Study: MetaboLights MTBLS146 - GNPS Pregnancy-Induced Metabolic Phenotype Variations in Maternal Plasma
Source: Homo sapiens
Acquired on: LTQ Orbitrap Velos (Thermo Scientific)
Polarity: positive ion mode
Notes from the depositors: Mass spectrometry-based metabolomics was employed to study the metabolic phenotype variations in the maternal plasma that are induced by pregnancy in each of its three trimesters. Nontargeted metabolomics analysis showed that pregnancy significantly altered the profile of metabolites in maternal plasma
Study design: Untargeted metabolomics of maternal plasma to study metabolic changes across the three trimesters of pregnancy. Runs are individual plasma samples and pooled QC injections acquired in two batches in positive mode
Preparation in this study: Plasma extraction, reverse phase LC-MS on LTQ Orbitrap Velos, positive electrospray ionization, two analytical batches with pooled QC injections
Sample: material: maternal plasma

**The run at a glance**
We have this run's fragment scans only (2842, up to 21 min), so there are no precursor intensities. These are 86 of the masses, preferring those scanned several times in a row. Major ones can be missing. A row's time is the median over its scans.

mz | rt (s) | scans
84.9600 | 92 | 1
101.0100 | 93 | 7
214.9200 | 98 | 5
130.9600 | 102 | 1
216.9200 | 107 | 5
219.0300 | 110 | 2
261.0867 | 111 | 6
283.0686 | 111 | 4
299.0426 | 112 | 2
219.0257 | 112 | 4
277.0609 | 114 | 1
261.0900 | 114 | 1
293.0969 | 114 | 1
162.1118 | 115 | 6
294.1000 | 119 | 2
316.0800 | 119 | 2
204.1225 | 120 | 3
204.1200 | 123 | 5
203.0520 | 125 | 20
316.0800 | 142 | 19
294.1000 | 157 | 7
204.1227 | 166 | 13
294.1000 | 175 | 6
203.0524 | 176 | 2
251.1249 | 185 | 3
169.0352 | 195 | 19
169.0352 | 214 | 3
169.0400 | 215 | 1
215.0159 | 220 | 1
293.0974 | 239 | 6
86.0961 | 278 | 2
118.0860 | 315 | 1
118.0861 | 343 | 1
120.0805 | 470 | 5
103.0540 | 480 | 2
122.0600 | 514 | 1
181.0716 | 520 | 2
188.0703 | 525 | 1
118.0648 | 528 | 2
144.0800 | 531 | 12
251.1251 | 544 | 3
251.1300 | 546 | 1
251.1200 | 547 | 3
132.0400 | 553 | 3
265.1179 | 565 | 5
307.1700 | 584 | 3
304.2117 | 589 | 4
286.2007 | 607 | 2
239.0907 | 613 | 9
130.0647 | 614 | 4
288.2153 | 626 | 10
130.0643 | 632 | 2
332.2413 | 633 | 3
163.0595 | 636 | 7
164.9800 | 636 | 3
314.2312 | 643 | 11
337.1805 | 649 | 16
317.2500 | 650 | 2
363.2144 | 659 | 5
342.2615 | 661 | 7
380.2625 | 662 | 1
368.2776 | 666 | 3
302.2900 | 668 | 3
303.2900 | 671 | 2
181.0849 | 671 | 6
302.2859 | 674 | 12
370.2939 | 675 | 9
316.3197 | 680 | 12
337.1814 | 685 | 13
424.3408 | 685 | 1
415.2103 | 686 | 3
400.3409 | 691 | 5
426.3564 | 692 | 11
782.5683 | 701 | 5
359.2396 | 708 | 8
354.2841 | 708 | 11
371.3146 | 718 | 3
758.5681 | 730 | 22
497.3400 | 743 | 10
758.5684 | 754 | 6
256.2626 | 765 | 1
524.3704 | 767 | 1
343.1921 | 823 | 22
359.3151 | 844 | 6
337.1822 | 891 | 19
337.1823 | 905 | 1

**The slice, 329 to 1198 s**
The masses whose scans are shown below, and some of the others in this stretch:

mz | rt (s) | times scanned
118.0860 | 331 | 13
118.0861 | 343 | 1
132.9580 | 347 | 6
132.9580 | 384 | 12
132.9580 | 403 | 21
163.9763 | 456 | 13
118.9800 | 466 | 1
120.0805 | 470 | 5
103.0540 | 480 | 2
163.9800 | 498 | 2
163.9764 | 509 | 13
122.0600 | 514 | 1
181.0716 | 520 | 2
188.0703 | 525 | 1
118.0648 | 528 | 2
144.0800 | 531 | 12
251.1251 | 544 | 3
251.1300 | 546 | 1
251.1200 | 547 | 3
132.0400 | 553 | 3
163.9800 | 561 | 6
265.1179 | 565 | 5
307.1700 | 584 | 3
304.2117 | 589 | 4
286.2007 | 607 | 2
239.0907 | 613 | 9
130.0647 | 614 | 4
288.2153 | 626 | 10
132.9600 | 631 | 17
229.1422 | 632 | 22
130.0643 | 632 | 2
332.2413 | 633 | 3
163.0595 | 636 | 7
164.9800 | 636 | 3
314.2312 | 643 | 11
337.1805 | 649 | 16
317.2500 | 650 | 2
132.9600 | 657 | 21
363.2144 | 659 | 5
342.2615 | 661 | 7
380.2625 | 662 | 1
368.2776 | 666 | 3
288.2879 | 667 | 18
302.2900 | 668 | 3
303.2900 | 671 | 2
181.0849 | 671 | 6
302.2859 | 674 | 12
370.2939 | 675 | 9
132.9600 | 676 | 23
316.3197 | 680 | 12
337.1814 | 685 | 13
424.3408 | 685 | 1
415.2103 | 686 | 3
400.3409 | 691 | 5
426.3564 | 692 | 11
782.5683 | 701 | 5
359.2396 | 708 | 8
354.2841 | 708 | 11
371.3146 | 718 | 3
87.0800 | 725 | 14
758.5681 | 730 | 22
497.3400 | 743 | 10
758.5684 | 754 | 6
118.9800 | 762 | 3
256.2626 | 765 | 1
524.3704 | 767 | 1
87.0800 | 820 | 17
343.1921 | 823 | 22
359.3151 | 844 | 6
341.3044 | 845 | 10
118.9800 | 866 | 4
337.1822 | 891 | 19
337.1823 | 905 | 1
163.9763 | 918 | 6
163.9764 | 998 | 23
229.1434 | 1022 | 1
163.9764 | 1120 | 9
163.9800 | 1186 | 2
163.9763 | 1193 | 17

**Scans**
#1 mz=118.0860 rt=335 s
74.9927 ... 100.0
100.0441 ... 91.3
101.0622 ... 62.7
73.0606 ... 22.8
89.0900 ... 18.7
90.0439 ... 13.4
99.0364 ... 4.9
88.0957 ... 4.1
Ion formula probably C5H12NO2+. Much of the strong signal is not assigned to this ion.

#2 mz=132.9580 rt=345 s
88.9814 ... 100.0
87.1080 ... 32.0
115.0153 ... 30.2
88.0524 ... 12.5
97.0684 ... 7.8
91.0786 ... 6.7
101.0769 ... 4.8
Reads as inorganic or metal-containing ion. This scan alone may not settle the call.

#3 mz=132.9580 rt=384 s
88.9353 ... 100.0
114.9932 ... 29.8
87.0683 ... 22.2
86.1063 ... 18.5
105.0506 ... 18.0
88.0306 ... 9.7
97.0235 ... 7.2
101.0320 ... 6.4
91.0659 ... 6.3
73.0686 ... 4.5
Reads as inorganic or metal-containing ion. This scan alone may not settle the call.

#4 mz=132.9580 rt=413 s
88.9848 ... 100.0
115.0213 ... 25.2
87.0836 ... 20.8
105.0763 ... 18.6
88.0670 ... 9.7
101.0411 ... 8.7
Reads as inorganic or metal-containing ion. This scan alone may not settle the call.

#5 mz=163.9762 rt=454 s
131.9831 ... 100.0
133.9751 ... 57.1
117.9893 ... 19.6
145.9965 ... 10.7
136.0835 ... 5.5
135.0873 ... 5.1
Reads as inorganic or metal-containing ion. This scan alone may not settle the call.

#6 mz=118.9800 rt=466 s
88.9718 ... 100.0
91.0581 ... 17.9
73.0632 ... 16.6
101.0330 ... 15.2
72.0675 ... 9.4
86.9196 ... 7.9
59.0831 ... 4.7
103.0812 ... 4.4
Reads as inorganic or metal-containing ion. This scan alone may not settle the call.

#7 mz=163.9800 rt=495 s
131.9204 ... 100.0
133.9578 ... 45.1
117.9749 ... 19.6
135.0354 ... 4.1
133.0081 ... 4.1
Reads as inorganic or metal-containing ion.

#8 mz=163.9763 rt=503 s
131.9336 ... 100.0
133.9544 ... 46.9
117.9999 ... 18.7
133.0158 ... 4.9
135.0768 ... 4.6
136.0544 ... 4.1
Reads as inorganic or metal-containing ion. This scan alone may not settle the call.

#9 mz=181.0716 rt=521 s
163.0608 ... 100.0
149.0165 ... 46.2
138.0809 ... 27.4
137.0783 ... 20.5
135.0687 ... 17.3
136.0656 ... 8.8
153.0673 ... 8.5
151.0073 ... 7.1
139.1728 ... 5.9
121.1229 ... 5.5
Composition C7H9N4O2+; not identified further. This scan alone may not settle the call.

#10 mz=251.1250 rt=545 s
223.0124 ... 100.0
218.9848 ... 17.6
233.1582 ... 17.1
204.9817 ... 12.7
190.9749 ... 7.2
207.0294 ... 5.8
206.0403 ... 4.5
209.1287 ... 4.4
Ion formula probably C12H20NaO4+. Another ion of the same compound would help confirm this. Much of the strong signal is not assigned to this ion.

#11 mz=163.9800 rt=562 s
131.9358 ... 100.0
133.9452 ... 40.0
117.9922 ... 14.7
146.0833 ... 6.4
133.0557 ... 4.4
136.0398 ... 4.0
Reads as inorganic or metal-containing ion.

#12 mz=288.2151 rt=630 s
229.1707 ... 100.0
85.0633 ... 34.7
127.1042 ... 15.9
Ion formula probably C15H30NO4+. This scan alone may not settle the call. Much of the strong signal is not assigned to this ion.

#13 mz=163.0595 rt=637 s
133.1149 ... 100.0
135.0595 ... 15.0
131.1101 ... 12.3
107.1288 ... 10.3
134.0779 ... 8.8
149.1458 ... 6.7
Ion formula probably C6H11O5+. This scan alone may not settle the call. Much of the strong signal is not assigned to this ion.

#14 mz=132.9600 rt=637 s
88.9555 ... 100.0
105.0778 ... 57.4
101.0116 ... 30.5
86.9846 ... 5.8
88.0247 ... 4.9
Reads as inorganic or metal-containing ion. This scan alone may not settle the call.

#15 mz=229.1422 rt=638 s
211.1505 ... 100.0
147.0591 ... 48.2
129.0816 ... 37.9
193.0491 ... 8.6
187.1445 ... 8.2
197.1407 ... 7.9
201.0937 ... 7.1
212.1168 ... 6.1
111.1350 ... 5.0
Ion formula probably C12H21O4+. This scan alone may not settle the call. Much of the strong signal is not assigned to this ion.

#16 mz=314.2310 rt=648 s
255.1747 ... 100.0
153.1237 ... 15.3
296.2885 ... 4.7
Ion formula probably C17H32NO4+. This scan alone may not settle the call. Much of the strong signal is not assigned to this ion.

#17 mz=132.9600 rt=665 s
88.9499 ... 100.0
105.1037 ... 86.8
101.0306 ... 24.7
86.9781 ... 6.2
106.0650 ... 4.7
Reads as inorganic or metal-containing ion. This scan alone may not settle the call.

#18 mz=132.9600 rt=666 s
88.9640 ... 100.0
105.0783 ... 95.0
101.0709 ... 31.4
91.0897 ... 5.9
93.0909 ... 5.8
Reads as inorganic or metal-containing ion. This scan alone may not settle the call.

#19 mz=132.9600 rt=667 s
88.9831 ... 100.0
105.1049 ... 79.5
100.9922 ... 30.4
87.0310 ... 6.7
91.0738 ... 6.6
Reads as inorganic or metal-containing ion. This scan alone may not settle the call.

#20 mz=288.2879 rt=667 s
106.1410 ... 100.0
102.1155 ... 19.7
Ion formula probably C17H38NO2+. This scan alone may not settle the call. Much of the strong signal is not assigned to this ion.

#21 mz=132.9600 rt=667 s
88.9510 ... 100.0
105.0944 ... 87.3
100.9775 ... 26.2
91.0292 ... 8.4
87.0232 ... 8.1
Reads as inorganic or metal-containing ion. This scan alone may not settle the call.

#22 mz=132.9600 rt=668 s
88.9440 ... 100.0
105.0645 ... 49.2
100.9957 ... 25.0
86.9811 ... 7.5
Reads as inorganic or metal-containing ion. This scan alone may not settle the call.

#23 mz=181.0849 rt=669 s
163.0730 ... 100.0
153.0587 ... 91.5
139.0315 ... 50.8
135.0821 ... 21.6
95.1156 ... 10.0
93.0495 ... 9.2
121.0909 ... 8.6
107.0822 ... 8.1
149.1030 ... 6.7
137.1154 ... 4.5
Ion formula probably C10H13O3+. This scan alone may not settle the call. Much of the strong signal is not assigned to this ion.

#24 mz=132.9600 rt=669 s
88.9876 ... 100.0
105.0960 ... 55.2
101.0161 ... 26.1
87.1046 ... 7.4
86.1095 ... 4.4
Reads as inorganic or metal-containing ion. This scan alone may not settle the call.

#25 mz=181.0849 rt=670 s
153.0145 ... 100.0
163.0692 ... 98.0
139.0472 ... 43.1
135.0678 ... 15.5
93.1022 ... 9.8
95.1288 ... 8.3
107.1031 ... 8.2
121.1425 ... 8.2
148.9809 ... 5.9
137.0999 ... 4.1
Ion formula probably C10H13O3+. This scan alone may not settle the call. Much of the strong signal is not assigned to this ion.

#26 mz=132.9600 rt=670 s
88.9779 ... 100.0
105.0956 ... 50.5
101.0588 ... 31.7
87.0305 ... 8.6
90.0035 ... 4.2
Reads as inorganic or metal-containing ion. This scan alone may not settle the call.

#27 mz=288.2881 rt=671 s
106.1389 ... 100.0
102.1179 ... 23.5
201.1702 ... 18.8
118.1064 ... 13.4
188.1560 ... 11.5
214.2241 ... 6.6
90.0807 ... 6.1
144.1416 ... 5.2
Ion formula probably C17H38NO2+. This scan alone may not settle the call. Much of the strong signal is not assigned to this ion.

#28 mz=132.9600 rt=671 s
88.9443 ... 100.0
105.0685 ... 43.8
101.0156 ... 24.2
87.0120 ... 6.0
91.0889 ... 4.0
Reads as inorganic or metal-containing ion. This scan alone may not settle the call.

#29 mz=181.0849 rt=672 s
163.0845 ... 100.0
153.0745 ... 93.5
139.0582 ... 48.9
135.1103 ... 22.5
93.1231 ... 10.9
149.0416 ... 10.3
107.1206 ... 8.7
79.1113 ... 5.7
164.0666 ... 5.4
Ion formula probably C10H13O3+. This scan alone may not settle the call. Much of the strong signal is not assigned to this ion.

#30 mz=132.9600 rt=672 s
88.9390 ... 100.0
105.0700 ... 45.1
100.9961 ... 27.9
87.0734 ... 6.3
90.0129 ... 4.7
Reads as inorganic or metal-containing ion. This scan alone may not settle the call.

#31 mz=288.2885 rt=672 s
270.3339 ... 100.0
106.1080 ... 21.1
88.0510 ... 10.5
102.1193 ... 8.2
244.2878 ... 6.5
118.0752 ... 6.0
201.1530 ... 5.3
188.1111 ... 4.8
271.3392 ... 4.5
Ion formula probably C17H38NO2+. This scan alone may not settle the call. Much of the strong signal is not assigned to this ion.

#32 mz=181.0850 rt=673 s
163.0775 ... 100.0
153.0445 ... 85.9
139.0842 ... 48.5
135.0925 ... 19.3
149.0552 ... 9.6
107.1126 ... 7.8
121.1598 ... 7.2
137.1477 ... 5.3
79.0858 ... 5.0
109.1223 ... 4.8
Ion formula probably C10H13O3+. This scan alone may not settle the call. Much of the strong signal is not assigned to this ion.

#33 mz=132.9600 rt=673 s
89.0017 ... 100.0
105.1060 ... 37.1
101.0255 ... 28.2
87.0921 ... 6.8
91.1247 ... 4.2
Reads as inorganic or metal-containing ion. This scan alone may not settle the call.

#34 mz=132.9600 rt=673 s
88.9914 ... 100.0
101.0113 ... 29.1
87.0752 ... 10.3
Reads as inorganic or metal-containing ion. This scan alone may not settle the call.

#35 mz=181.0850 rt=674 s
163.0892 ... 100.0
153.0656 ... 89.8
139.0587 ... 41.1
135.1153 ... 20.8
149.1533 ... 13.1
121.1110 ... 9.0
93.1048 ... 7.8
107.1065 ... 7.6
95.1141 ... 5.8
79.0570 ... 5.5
Ion formula probably C10H13O3+. This scan alone may not settle the call. Much of the strong signal is not assigned to this ion.

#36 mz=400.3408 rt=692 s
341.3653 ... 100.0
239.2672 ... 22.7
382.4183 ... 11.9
Ion formula probably C23H46NO4+. This scan alone may not settle the call. Much of the strong signal is not assigned to this ion.

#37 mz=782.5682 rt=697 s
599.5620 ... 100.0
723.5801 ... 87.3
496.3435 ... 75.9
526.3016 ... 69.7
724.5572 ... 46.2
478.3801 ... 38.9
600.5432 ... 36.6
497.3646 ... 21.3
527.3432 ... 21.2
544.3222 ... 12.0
A weak lead: PC 36:4, C44H80NO8P, [M+H]+. This scan alone may not settle the call.
Assigned peaks: 496.3435: C24H51NO7P+ | 600.5432: C36H75NO3P+ loss of C8H6O5 | 724.5572: C42H79NO6P+ loss of C2H2O2

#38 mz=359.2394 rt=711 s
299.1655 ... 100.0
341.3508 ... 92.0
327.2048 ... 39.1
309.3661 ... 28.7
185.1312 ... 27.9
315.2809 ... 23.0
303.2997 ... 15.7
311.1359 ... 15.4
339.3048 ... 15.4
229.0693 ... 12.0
Reads as siloxane background ion. This scan alone may not settle the call.

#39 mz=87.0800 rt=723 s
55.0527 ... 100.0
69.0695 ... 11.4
C5H11O+; most likely C5H10O as [M+H]+. No structure assigned.
Assigned peaks: 55.0527: C4H7+ loss of CH4O | 69.0695: C5H9+ loss of H2O
Possible structures for C5H10O [M+H]+ (probability): Pentanal, CCCCC=O, p=0.06 | 2-Pentanone, CCCC(C)=O, p=0.05 | Isovaleraldehyde, CC(C)CC=O, p=0.05 | none of these, p=0.84

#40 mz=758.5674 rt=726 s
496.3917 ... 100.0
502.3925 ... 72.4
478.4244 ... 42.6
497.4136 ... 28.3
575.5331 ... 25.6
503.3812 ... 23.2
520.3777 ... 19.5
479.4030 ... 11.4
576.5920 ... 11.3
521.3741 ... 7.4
A weak lead: PC 34:2, C42H80NO8P, [M+H]+. This scan alone may not settle the call.
Assigned peaks: 478.4244: C30H56NO3+ | 496.3917: C29H55NO3P+ | 497.4136: C30H58O3P+ | 520.3777: C27H55NO6P+

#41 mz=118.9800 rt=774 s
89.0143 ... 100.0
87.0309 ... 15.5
Reads as inorganic or metal-containing ion. This scan alone may not settle the call.

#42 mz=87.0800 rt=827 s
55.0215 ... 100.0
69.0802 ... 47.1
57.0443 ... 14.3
Ion formula probably C5H11O+. This scan alone may not settle the call. Much of the strong signal is not assigned to this ion.

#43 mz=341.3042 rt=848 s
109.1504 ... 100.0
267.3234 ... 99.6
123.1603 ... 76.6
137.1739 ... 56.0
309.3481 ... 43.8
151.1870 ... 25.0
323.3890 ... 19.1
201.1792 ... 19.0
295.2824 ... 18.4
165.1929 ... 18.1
Ion formula probably C21H41O3+. This scan alone may not settle the call. Much of the strong signal is not assigned to this ion.

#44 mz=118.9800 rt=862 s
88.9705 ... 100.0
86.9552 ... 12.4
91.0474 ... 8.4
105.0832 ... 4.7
Reads as inorganic or metal-containing ion. This scan alone may not settle the call.

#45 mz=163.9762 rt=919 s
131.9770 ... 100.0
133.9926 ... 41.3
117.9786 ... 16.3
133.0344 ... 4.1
Reads as inorganic or metal-containing ion. This scan alone may not settle the call.

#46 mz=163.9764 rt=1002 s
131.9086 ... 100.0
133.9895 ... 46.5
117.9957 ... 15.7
Reads as inorganic or metal-containing ion. This scan alone may not settle the call.

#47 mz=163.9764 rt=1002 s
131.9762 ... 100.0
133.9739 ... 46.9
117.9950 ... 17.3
Reads as inorganic or metal-containing ion. This scan alone may not settle the call.

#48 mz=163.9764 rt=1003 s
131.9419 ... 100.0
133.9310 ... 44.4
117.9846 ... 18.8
Reads as inorganic or metal-containing ion. This scan alone may not settle the call.

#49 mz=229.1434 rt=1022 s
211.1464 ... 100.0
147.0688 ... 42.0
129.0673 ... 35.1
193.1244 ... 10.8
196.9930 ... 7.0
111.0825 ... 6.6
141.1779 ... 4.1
Ion formula probably C12H21O4+. This scan alone may not settle the call. Much of the strong signal is not assigned to this ion.

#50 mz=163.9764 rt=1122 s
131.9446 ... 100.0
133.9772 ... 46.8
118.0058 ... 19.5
Reads as inorganic or metal-containing ion. This scan alone may not settle the call.

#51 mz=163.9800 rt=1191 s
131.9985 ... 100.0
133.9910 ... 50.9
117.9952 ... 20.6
Reads as inorganic or metal-containing ion. This scan alone may not settle the call.

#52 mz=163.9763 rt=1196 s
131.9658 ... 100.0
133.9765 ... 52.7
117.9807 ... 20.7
Probably not a sample metabolite as such: iron adduct ion, FeC3H8O4+. This scan alone may not settle the call.

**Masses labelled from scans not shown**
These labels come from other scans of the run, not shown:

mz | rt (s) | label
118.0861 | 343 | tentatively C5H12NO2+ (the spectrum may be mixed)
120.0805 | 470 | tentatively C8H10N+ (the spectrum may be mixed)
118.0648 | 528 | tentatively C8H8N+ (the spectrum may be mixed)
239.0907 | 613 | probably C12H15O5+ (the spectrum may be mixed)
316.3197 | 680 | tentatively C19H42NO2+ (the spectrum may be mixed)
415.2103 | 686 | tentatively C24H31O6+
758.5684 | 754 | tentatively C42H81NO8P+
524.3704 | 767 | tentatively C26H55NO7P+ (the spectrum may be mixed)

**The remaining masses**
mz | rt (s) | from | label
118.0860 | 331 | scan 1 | tentatively C5H12NO2+ (the spectrum may be mixed)
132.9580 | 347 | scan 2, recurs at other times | probably an inorganic or metal-containing ion (perhaps background, or a peak's tail)
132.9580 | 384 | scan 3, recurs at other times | probably an inorganic or metal-containing ion (perhaps background, or a peak's tail)
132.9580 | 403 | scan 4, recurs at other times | probably an inorganic or metal-containing ion (perhaps background, or a peak's tail)
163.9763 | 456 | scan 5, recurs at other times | probably an inorganic or metal-containing ion (perhaps background, or a peak's tail)
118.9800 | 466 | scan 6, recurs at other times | probably an inorganic or metal-containing ion (perhaps background, or a peak's tail)
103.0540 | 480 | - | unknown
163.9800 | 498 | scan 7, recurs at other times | probably an inorganic or metal-containing ion (perhaps background, or a peak's tail)
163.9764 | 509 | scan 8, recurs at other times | probably an inorganic or metal-containing ion (perhaps background, or a peak's tail)
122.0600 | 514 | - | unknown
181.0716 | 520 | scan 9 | probably C7H9N4O2+
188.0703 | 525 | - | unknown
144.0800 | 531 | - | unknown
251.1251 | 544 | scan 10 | tentatively C12H20NaO4+ (the spectrum may be mixed)
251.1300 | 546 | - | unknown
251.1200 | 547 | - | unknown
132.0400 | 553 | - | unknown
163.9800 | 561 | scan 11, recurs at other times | probably an inorganic or metal-containing ion (perhaps background, or a peak's tail)
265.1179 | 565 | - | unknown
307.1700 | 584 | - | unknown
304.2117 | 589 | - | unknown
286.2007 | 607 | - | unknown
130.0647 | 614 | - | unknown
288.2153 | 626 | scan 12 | tentatively C15H30NO4+ (the spectrum may be mixed)
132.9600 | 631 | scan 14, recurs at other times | probably an inorganic or metal-containing ion (perhaps background, or a peak's tail)
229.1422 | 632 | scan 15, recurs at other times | tentatively C12H21O4+ (the spectrum may be mixed) (perhaps background, or a peak's tail)
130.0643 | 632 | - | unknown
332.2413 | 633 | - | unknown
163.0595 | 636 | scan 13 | tentatively C6H11O5+ (the spectrum may be mixed)
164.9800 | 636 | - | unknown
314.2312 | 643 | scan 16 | tentatively C17H32NO4+ (the spectrum may be mixed)
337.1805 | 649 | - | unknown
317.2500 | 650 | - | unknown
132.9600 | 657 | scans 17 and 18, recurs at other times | probably an inorganic or metal-containing ion (perhaps background, or a peak's tail)
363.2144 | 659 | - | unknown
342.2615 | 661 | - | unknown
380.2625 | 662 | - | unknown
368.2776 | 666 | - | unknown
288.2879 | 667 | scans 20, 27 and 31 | tentatively C17H38NO2+ (the spectrum may be mixed)
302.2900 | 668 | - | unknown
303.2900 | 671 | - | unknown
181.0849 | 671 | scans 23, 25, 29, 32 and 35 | tentatively C10H13O3+ (the spectrum may be mixed)
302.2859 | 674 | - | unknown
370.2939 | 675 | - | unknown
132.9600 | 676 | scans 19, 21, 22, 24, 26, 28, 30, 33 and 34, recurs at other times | probably an inorganic or metal-containing ion (perhaps background, or a peak's tail)
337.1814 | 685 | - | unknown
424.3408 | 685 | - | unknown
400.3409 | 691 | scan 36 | tentatively C23H46NO4+ (the spectrum may be mixed)
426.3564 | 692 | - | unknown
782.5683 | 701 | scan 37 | tentatively PC 36:4, C44H80NO8P [M+H]+
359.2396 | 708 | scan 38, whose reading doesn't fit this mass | unknown
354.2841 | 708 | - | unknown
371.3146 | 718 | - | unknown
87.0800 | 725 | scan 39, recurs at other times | probably C5H10O [M+H]+ (perhaps background, or a peak's tail)
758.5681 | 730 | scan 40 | tentatively PC 34:2, C42H80NO8P [M+H]+
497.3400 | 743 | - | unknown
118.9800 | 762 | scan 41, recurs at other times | probably an inorganic or metal-containing ion (perhaps background, or a peak's tail)
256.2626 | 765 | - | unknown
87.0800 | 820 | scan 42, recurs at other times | tentatively C5H11O+ (the spectrum may be mixed) (perhaps background, or a peak's tail)
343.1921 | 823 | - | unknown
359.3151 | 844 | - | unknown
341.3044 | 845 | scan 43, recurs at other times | tentatively C21H41O3+ (the spectrum may be mixed) (perhaps background, or a peak's tail)
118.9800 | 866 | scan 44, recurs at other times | probably an inorganic or metal-containing ion (perhaps background, or a peak's tail)
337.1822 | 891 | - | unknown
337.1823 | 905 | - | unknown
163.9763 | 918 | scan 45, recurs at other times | probably an inorganic or metal-containing ion (perhaps background, or a peak's tail)
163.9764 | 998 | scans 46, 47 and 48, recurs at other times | probably an inorganic or metal-containing ion (perhaps background, or a peak's tail)
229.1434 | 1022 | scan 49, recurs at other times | tentatively C12H21O4+ (the spectrum may be mixed) (perhaps background, or a peak's tail)
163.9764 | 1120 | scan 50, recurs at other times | probably an inorganic or metal-containing ion (perhaps background, or a peak's tail)
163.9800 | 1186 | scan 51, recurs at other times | probably an inorganic or metal-containing ion (perhaps background, or a peak's tail)
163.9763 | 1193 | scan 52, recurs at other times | probably an iron adduct ion (perhaps background, or a peak's tail)